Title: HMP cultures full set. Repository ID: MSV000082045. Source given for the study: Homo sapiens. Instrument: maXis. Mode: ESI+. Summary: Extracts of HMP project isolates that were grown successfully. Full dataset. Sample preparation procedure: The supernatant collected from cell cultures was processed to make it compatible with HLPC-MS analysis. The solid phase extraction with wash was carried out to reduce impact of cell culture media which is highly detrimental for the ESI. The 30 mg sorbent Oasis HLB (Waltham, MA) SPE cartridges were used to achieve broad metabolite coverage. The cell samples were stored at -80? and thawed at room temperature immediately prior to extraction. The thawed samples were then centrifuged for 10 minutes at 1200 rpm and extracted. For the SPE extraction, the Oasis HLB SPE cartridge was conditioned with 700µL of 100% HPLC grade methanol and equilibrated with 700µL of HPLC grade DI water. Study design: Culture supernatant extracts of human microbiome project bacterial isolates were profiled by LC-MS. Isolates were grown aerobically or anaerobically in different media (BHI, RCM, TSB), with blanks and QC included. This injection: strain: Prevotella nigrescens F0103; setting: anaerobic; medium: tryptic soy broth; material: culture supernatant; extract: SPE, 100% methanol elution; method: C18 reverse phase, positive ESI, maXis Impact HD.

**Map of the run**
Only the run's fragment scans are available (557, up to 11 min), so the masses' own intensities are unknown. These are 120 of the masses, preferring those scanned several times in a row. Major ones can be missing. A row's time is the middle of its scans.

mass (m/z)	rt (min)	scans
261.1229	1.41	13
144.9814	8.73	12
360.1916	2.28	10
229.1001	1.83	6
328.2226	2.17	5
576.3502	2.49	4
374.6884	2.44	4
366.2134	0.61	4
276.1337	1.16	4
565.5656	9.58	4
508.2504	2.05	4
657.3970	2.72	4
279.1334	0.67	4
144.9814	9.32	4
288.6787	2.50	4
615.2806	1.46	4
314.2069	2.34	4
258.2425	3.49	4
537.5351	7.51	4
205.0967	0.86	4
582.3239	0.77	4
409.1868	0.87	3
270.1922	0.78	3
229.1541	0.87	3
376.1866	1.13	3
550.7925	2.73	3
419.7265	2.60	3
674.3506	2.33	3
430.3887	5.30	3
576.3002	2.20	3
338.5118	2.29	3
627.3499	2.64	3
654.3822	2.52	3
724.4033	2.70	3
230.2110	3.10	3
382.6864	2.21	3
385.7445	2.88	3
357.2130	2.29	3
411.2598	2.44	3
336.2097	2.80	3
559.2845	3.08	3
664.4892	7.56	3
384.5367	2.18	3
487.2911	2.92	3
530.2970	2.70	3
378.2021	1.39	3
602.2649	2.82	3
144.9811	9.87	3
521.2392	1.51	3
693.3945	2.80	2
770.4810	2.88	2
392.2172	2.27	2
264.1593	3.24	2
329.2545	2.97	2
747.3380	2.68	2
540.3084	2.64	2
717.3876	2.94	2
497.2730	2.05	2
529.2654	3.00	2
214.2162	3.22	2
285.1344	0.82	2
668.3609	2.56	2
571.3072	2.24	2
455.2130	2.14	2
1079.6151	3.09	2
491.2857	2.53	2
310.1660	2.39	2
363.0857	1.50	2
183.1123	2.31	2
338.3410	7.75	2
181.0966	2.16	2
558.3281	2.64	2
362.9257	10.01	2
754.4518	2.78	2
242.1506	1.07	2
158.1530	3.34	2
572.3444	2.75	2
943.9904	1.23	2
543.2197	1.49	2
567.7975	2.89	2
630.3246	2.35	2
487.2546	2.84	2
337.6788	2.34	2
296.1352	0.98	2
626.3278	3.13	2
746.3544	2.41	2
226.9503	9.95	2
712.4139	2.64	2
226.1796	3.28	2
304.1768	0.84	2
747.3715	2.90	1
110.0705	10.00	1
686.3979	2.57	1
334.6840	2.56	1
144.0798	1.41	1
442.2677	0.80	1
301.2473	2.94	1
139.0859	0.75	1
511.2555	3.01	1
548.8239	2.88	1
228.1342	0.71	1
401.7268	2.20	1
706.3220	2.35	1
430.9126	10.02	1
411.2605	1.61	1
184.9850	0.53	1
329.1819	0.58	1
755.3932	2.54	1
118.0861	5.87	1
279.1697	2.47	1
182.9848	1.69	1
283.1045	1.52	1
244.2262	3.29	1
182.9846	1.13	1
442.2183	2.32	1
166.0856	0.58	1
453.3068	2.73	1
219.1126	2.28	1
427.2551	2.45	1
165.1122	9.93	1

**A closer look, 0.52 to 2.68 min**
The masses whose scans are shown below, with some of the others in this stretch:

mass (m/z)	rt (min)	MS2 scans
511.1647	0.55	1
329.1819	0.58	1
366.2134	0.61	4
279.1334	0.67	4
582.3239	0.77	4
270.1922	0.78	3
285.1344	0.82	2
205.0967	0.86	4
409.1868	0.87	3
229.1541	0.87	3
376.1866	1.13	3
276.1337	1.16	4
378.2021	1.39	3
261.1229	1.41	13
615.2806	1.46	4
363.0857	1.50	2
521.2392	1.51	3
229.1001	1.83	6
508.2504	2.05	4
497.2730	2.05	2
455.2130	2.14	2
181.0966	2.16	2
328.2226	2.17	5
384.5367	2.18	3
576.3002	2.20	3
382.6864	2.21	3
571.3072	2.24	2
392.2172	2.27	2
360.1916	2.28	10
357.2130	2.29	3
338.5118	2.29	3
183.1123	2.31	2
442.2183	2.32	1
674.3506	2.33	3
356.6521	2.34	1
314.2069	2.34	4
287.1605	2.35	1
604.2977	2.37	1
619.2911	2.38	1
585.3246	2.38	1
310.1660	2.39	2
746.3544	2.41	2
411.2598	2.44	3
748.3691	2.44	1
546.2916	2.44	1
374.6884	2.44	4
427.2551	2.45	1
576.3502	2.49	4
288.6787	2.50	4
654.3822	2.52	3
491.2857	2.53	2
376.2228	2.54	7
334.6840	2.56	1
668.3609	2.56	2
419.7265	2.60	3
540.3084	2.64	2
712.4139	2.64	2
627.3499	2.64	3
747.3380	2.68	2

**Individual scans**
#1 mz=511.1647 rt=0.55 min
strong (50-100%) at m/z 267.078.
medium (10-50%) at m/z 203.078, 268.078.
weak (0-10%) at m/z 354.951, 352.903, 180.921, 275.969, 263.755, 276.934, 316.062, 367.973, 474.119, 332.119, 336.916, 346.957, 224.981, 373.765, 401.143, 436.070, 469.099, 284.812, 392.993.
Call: Best ion formula, uncertain: C20H32N4NaO6S2+. Likely class: Carboxylic acids and derivatives.

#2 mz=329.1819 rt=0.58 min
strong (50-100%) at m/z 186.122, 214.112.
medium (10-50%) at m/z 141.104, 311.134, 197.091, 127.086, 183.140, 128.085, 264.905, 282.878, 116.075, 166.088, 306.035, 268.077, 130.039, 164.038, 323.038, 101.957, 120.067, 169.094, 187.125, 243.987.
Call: Best ion formula, uncertain: C14H25N4O5+.

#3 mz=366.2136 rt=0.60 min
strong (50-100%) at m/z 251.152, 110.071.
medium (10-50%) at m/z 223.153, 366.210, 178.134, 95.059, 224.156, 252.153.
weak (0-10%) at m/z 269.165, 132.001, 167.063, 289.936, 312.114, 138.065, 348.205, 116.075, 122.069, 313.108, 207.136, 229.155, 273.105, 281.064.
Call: Ion C17H28N5O4+, likely [M+H]+ of C17H27N5O4; structure open.
Possible structures for C17H27N5O4 [M+H]+ (probability): CC(C)CC(NC(=O)C(N)Cc1cnc[nH]1)C(=O)N1CCCC1C(=O)O 0.19; CCC(C)C(NC(=O)C(N)Cc1cnc[nH]1)C(=O)N1CCCC1C(=O)O 0.17; CC(C)CC(N)C(=O)NC(Cc1cnc[nH]1)C(=O)N1CCCC1C(=O)O 0.08; CCC(C)C(N)C(=O)NC(Cc1cnc[nH]1)C(=O)N1CCCC1C(=O)O 0.07; CC(C)CC(NC(=O)C(Cc1cnc[nH]1)NC(=O)C1CCCN1)C(=O)O 0.05; something else 0.44
Annotated peaks: m/z 366.210 C17H28N5O4+ (precursor); m/z 348.205 C17H26N5O3+ (loss of H2O); m/z 251.152 C14H21NO3+•; m/z 229.155 C11H21N2O3+; m/z 207.136 C13H19O2+; m/z 178.134 C10H16N3+; m/z 138.065 C6H8N3O+; m/z 110.071 C5H8N3+

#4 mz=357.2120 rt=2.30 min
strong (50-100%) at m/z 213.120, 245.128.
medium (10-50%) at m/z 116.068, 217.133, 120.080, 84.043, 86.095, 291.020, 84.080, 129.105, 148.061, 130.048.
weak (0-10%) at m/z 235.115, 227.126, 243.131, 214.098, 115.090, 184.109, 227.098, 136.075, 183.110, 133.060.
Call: Ion C16H29N4O5+, likely [M+H]+ of C16H28N4O5; structure open.
Annotated peaks: m/z 245.128 C14H17N2O2+; m/z 227.126 C12H19O4+; m/z 217.133 C13H17N2O+; m/z 148.061 C5H10NO4+; m/z 136.075 C8H10NO+; m/z 133.060 C4H9N2O3+; m/z 120.080 C8H10N+; m/z 86.095 C5H12N+; m/z 84.080 C5H10N+

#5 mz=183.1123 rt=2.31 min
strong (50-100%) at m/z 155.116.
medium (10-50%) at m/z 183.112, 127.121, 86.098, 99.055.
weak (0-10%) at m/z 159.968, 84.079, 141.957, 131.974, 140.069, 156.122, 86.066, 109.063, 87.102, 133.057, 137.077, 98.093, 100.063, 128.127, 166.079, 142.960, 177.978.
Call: Ion formula C9H15N2O2+; adduct and structure open. This scan alone may not settle the call.

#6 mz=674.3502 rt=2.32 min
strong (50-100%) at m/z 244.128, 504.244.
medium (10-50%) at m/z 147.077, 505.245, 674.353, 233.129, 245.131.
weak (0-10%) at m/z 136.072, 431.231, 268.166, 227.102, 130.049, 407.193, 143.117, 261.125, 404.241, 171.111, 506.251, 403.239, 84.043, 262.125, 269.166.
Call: Tentatively CC(N)C(=O)NC(C(=O)N1CCCC1C(=O)NC(Cc1ccc(O)cc1)C(=O)N1CCCC1C(=O)NC(CCC(N)=O)C(=O)O)C(C)C or a related isomer (C32H47N7O9, [M+H]+).
Annotated peaks: m/z 674.353 C32H48N7O9+ (precursor); m/z 233.129 C13H17N2O2+; m/z 147.077 C5H11N2O3+; m/z 143.117 C7H15N2O+; m/z 130.049 C5H8NO3+

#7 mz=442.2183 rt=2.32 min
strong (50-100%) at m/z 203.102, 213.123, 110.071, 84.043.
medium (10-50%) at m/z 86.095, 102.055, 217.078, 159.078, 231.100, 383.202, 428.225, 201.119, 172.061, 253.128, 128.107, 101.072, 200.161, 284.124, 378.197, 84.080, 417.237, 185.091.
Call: By mass alone: 128.107 C7H14NO+, 102.055 C4H8NO2+, 86.095 C5H12N+, 84.080 C5H10N+. Possible markers: 86.095 (leucine or isoleucine immonium), 84.080 (lysine or pipecolate immonium).

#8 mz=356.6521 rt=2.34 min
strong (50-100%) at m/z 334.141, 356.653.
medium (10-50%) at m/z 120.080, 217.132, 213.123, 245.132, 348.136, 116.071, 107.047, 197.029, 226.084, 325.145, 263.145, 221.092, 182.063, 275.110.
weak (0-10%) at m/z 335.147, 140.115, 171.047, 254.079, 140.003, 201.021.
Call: By mass alone: 120.080 C8H10N+, 116.071 C5H10NO2+. Possible markers: 120.080 (phenylalanine immonium).

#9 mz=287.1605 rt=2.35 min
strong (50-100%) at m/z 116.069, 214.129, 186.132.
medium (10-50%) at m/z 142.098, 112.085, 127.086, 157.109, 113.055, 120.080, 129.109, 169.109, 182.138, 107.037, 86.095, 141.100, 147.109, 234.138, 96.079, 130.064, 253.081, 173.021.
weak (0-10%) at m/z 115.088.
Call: By mass alone: 120.080 C8H10N+, 86.095 C5H12N+. Possible markers: 120.080 (phenylalanine immonium).

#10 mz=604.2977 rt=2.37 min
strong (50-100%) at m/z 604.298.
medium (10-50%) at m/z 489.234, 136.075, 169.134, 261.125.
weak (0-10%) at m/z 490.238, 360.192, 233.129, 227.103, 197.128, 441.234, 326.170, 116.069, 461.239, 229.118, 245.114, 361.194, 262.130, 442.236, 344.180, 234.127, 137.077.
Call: [M+H]+ of C29H41N5O9; probably beta-casochemotide-1, CC(C)C(NC(=O)C1CCCN1C(=O)C(N)Cc1ccc(O)cc1)C(=O)NC(CCC(=O)O)C(=O)N1CCCC1C(=O)O or a near isomer.
Annotated peaks: m/z 604.298 C29H42N5O9+ (precursor); m/z 489.234 C24H33N4O7+; m/z 360.192 C19H26N3O4+; m/z 326.170 C15H24N3O5+; m/z 245.114 C10H17N2O5+; m/z 233.129 C13H17N2O2+; m/z 229.118 C10H17N2O4+; m/z 227.103 C10H15N2O4+; m/z 197.128 C10H17N2O2+; m/z 169.134 C9H17N2O+; m/z 136.075 C8H10NO+

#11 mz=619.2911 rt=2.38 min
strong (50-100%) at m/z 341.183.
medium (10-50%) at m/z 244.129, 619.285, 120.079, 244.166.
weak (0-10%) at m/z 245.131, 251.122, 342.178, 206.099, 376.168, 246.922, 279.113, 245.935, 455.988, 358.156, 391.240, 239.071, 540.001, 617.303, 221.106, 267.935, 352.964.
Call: Ion C29H43N6O7S+, likely [M+H]+ of C29H42N6O7S; structure open. Likely class: Polypeptides. This scan alone may not settle the call.
Possible structures for C29H42N6O7S [M+H]+ (probability): CSCCC(N)C(=O)NC(Cc1ccccc1)C(=O)N1CCCC1C(=O)N1CCCC1C(=O)NC(CCC(N)=O)C(=O)O (in silico) 0.17; something else 0.83
Annotated peaks: m/z 619.285 C29H43N6O7S+ (precursor); m/z 244.129 C10H18N3O4+; m/z 206.099 C12H16NS+; m/z 120.079 C8H10N+

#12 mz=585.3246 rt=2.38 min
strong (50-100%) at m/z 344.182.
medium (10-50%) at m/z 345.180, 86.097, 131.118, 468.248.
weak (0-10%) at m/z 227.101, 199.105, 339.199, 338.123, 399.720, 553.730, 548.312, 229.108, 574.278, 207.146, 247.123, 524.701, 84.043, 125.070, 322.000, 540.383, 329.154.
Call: Ion C26H45N6O9+, likely [M+H]+ of C26H44N6O9; structure open. This scan alone may not settle the call.
Annotated peaks: m/z 345.180 C19H25N2O4+; m/z 344.182 C15H26N3O6+; m/z 338.123 C16H20NO7+; m/z 247.123 C17H15N2+; m/z 227.101 C10H15N2O4+; m/z 207.146 C7H19N4O3+; m/z 131.118 C6H15N2O+; m/z 125.070 C6H9N2O+; m/z 86.097 C5H12N+; m/z 84.043 C4H6NO+

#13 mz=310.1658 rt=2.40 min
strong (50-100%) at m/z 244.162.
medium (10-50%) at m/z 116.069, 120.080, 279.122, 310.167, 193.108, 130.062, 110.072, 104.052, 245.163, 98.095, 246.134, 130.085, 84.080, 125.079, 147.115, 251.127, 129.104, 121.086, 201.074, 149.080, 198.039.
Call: Precursor loses CH5N to 279.122. By mass alone: 120.080 C8H10N+, 98.095 C6H12N+, 84.080 C5H10N+. Possible markers: 120.080 (phenylalanine immonium).

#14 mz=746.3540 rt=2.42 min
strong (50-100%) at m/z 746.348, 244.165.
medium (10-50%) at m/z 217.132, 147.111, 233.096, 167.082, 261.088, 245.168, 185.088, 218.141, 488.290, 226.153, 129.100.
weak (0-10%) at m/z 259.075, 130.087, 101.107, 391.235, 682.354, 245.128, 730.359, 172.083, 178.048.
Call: Ion C35H52N7O9S+, likely [M+H]+ of C35H51N7O9S; structure open. Likely class: Polypeptides.
Annotated peaks: m/z 746.348 C35H52N7O9S+ (precursor); m/z 245.128 C14H17N2O2+; m/z 244.165 C11H22N3O3+; m/z 226.153 C11H20N3O2+; m/z 217.132 C13H17N2O+; m/z 172.083 C5H10N5O2+; m/z 167.082 C8H11N2O2+; m/z 130.087 C6H12NO2+; m/z 101.107 C5H13N2+

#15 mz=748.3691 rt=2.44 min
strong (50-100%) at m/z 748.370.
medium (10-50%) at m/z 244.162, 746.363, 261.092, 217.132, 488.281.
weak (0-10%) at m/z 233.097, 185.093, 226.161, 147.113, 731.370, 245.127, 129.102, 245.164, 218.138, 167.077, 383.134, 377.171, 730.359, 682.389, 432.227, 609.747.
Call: Tentatively CSCCC(NC(=O)C(N)CCC(=O)O)C(=O)N1CCCC1C(=O)NC(Cc1ccccc1)C(=O)N1CCCC1C(=O)NC(CCCCN)C(=O)O or a related isomer (C35H53N7O9S, [M+H]+). Likely class: Polypeptides.
Annotated peaks: m/z 748.370 C35H54N7O9S+ (precursor); m/z 731.370 C35H53N7O8S+•; m/z 730.359 C35H52N7O8S+ (loss of H2O); m/z 682.389 C35H52N7O7+ (loss of H2O2S); m/z 245.127 C14H17N2O2+; m/z 233.097 C17H13O+; m/z 217.132 C13H17N2O+; m/z 185.093 C11H11N3+•; m/z 147.113 C6H15N2O2+; m/z 129.102 C6H13N2O+

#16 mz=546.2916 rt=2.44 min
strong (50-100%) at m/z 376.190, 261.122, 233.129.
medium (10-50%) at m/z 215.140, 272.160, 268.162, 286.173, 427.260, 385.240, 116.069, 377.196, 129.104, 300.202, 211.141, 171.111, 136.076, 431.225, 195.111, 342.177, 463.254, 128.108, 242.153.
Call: Best ion formula, uncertain: C27H40N5O7+.
Possible structures for C27H39N5O7 [M+H]+ (probability): CC(N)C(=O)NC(C(=O)N1CCCC1C(=O)NC(Cc1ccc(O)cc1)C(=O)N1CCCC1C(=O)O)C(C)C 0.15; CCCC(NC(=O)C(C)N)C(=O)N1CCCC1C(=O)NC(Cc1ccc(O)cc1)C(=O)N1CCCC1C(=O)O (in silico) 0.03; something else 0.82
Annotated peaks: m/z 463.254 C23H35N4O6+ (loss of C4H5NO); m/z 431.225 C22H31N4O5+; m/z 427.260 C25H35N2O4+; m/z 385.240 C25H29N4+; m/z 376.190 C24H26NO3+; m/z 342.177 C14H24N5O5+; m/z 300.202 C13H26N5O3+; m/z 286.173 C8H24N5O6+; m/z 272.160 C12H22N3O4+; m/z 261.122 C14H17N2O3+; m/z 242.153 C16H20NO+; m/z 233.129 C13H17N2O2+; m/z 215.140 C10H19N2O3+; m/z 211.141 C6H19N4O4+; m/z 195.111 C10H15N2O2+; m/z 136.076 C8H10NO+; m/z 116.069 C5H10NO2+

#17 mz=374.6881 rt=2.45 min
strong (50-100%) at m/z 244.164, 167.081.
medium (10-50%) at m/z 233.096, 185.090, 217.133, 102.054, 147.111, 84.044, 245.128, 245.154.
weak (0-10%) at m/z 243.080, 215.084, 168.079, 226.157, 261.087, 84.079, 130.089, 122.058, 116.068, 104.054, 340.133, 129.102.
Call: By mass alone: 147.111 C6H15N2O2+, 102.054 C4H8NO2+, 84.044 C4H6NO+.

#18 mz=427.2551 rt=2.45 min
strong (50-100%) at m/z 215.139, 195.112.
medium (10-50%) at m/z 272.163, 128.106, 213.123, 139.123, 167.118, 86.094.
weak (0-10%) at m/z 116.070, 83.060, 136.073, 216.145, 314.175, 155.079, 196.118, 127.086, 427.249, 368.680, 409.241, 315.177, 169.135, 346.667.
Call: Ion C20H35N4O6+, likely [M+H]+ of C20H34N4O6; structure open.
Annotated peaks: m/z 409.241 C20H33N4O5+ (loss of H2O); m/z 314.175 C19H24NO3+; m/z 272.163 C17H22NO2+; m/z 215.139 C10H19N2O3+; m/z 213.123 C10H17N2O3+; m/z 196.118 C7H18NO5+; m/z 195.112 C10H15N2O2+; m/z 167.118 C9H15N2O+; m/z 139.123 C8H15N2+; m/z 128.106 C7H14NO+; m/z 127.086 C6H11N2O+; m/z 116.070 C5H10NO2+; m/z 83.060 C4H7N2+

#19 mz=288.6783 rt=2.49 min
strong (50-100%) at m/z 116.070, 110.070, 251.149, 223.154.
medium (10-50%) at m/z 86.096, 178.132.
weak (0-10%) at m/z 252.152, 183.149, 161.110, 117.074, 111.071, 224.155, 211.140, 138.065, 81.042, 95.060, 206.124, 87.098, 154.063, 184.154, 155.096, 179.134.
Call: By mass alone: 86.096 C5H12N+. Possible markers: 86.096 (leucine or isoleucine immonium).

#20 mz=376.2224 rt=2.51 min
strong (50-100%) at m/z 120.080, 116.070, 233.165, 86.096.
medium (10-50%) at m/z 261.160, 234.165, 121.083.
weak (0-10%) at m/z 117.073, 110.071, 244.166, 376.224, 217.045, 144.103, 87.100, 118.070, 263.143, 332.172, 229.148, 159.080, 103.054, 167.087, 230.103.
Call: Tentatively Leu-Phe-Pro, CC(C)CC(N)C(=O)NC(Cc1ccccc1)C(=O)N1CCCC1C(=O)O or a related isomer (C20H29N3O4, [M+H]+).
Possible structures for C20H29N3O4 [M+H]+ (probability): Leu-Phe-Pro, CC(C)CC(N)C(=O)NC(Cc1ccccc1)C(=O)N1CCCC1C(=O)O 0.25; Ile-Phe-Pro, CCC(C)C(N)C(=O)NC(Cc1ccccc1)C(=O)N1CCCC1C(=O)O 0.09; Phe-Leu-Pro, CC(C)CC(NC(=O)C(N)Cc1ccccc1)C(=O)N1CCCC1C(=O)O 0.04; Phe-Ile-Pro, CCC(C)C(NC(=O)C(N)Cc1ccccc1)C(=O)N1CCCC1C(=O)O 0.04; something else 0.58
Annotated peaks: m/z 376.224 C20H30N3O4+ (precursor); m/z 261.160 C15H21N2O2+; m/z 233.165 C14H21N2O+; m/z 120.080 C8H10N+; m/z 116.070 C5H10NO2+; m/z 110.071 C5H8N3+; m/z 86.096 C5H12N+

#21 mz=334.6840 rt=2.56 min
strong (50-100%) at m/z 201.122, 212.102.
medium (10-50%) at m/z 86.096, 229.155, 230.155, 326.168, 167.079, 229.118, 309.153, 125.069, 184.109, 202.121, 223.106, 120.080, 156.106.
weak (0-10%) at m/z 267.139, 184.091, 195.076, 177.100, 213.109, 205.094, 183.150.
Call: By mass alone: 120.080 C8H10N+, 86.096 C5H12N+. Possible markers: 86.096 (leucine or isoleucine immonium).

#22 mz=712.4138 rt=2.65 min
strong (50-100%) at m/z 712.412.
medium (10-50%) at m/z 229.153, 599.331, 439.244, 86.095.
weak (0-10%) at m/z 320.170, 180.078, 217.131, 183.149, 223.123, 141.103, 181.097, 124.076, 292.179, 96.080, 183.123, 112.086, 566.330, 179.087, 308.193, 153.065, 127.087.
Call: By mass alone: 124.076 C7H10NO+, 86.095 C5H12N+. Possible markers: 86.095 (leucine or isoleucine immonium).

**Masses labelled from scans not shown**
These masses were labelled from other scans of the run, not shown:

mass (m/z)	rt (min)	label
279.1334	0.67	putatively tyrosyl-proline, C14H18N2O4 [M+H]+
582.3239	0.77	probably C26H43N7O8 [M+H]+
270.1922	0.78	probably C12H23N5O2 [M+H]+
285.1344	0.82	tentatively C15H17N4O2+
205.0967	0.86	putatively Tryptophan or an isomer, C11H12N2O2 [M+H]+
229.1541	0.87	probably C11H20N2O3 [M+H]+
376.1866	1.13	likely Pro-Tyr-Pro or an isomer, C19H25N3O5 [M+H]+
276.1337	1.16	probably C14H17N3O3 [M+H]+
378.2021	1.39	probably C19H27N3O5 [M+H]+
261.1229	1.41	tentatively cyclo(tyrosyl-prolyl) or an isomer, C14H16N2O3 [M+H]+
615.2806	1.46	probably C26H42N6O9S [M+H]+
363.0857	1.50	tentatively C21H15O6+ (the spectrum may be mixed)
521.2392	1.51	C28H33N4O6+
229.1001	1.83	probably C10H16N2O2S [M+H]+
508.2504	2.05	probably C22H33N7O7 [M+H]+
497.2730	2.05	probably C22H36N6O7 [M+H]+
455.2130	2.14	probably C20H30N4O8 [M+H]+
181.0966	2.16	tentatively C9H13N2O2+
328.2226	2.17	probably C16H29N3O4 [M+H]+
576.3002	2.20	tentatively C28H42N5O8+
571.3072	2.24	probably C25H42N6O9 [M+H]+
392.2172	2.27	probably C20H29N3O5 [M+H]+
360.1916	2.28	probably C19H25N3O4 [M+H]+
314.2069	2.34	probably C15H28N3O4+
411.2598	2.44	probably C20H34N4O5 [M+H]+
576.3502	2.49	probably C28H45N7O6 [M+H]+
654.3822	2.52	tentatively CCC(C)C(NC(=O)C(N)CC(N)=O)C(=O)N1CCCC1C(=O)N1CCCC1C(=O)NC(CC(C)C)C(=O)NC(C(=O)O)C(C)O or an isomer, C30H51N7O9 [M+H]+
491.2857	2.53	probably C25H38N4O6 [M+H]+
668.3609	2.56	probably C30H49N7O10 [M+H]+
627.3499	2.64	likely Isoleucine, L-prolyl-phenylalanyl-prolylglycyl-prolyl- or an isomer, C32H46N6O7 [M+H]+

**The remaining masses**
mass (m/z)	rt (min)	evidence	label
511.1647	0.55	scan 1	tentatively C20H32N4NaO6S2+
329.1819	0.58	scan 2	tentatively C14H25N4O5+
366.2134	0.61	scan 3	probably C17H27N5O4 [M+H]+
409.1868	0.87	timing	probably [2M+H]+ of the molecule that gives 205.0967 (putatively Tryptophan or an isomer)
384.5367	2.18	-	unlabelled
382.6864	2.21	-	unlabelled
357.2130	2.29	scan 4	probably C16H28N4O5 [M+H]+
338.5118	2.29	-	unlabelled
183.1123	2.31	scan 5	probably C9H15N2O2+
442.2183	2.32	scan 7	unlabelled
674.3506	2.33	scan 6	tentatively CC(N)C(=O)NC(C(=O)N1CCCC1C(=O)NC(Cc1ccc(O)cc1)C(=O)N1CCCC1C(=O)NC(CCC(N)=O)C(=O)O)C(C)C or an isomer, C32H47N7O9 [M+H]+
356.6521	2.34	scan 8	unlabelled
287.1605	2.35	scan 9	unlabelled
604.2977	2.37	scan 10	likely beta-casochemotide-1 or an isomer, C29H41N5O9 [M+H]+
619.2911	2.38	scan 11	probably C29H42N6O7S [M+H]+
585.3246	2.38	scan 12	probably C26H44N6O9 [M+H]+
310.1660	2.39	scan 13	unlabelled
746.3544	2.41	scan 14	probably C35H51N7O9S [M+H]+
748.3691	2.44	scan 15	tentatively CSCCC(NC(=O)C(N)CCC(=O)O)C(=O)N1CCCC1C(=O)NC(Cc1ccccc1)C(=O)N1CCCC1C(=O)NC(CCCCN)C(=O)O or an isomer, C35H53N7O9S [M+H]+
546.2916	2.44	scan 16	tentatively C27H40N5O7+
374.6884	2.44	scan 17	unlabelled
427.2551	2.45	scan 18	probably C20H34N4O6 [M+H]+
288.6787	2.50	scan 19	unlabelled
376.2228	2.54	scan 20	tentatively Leu-Phe-Pro or an isomer, C20H29N3O4 [M+H]+
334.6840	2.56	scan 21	unlabelled
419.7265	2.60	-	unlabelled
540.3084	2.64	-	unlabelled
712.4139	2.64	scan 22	unlabelled
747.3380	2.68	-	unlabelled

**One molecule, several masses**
- At 0.86 min, 2 masses probably come from one molecule, putatively Tryptophan or an isomer (C11H12N2O2): 205.0967 [M+H]+ and 409.1868 [2M+H]+.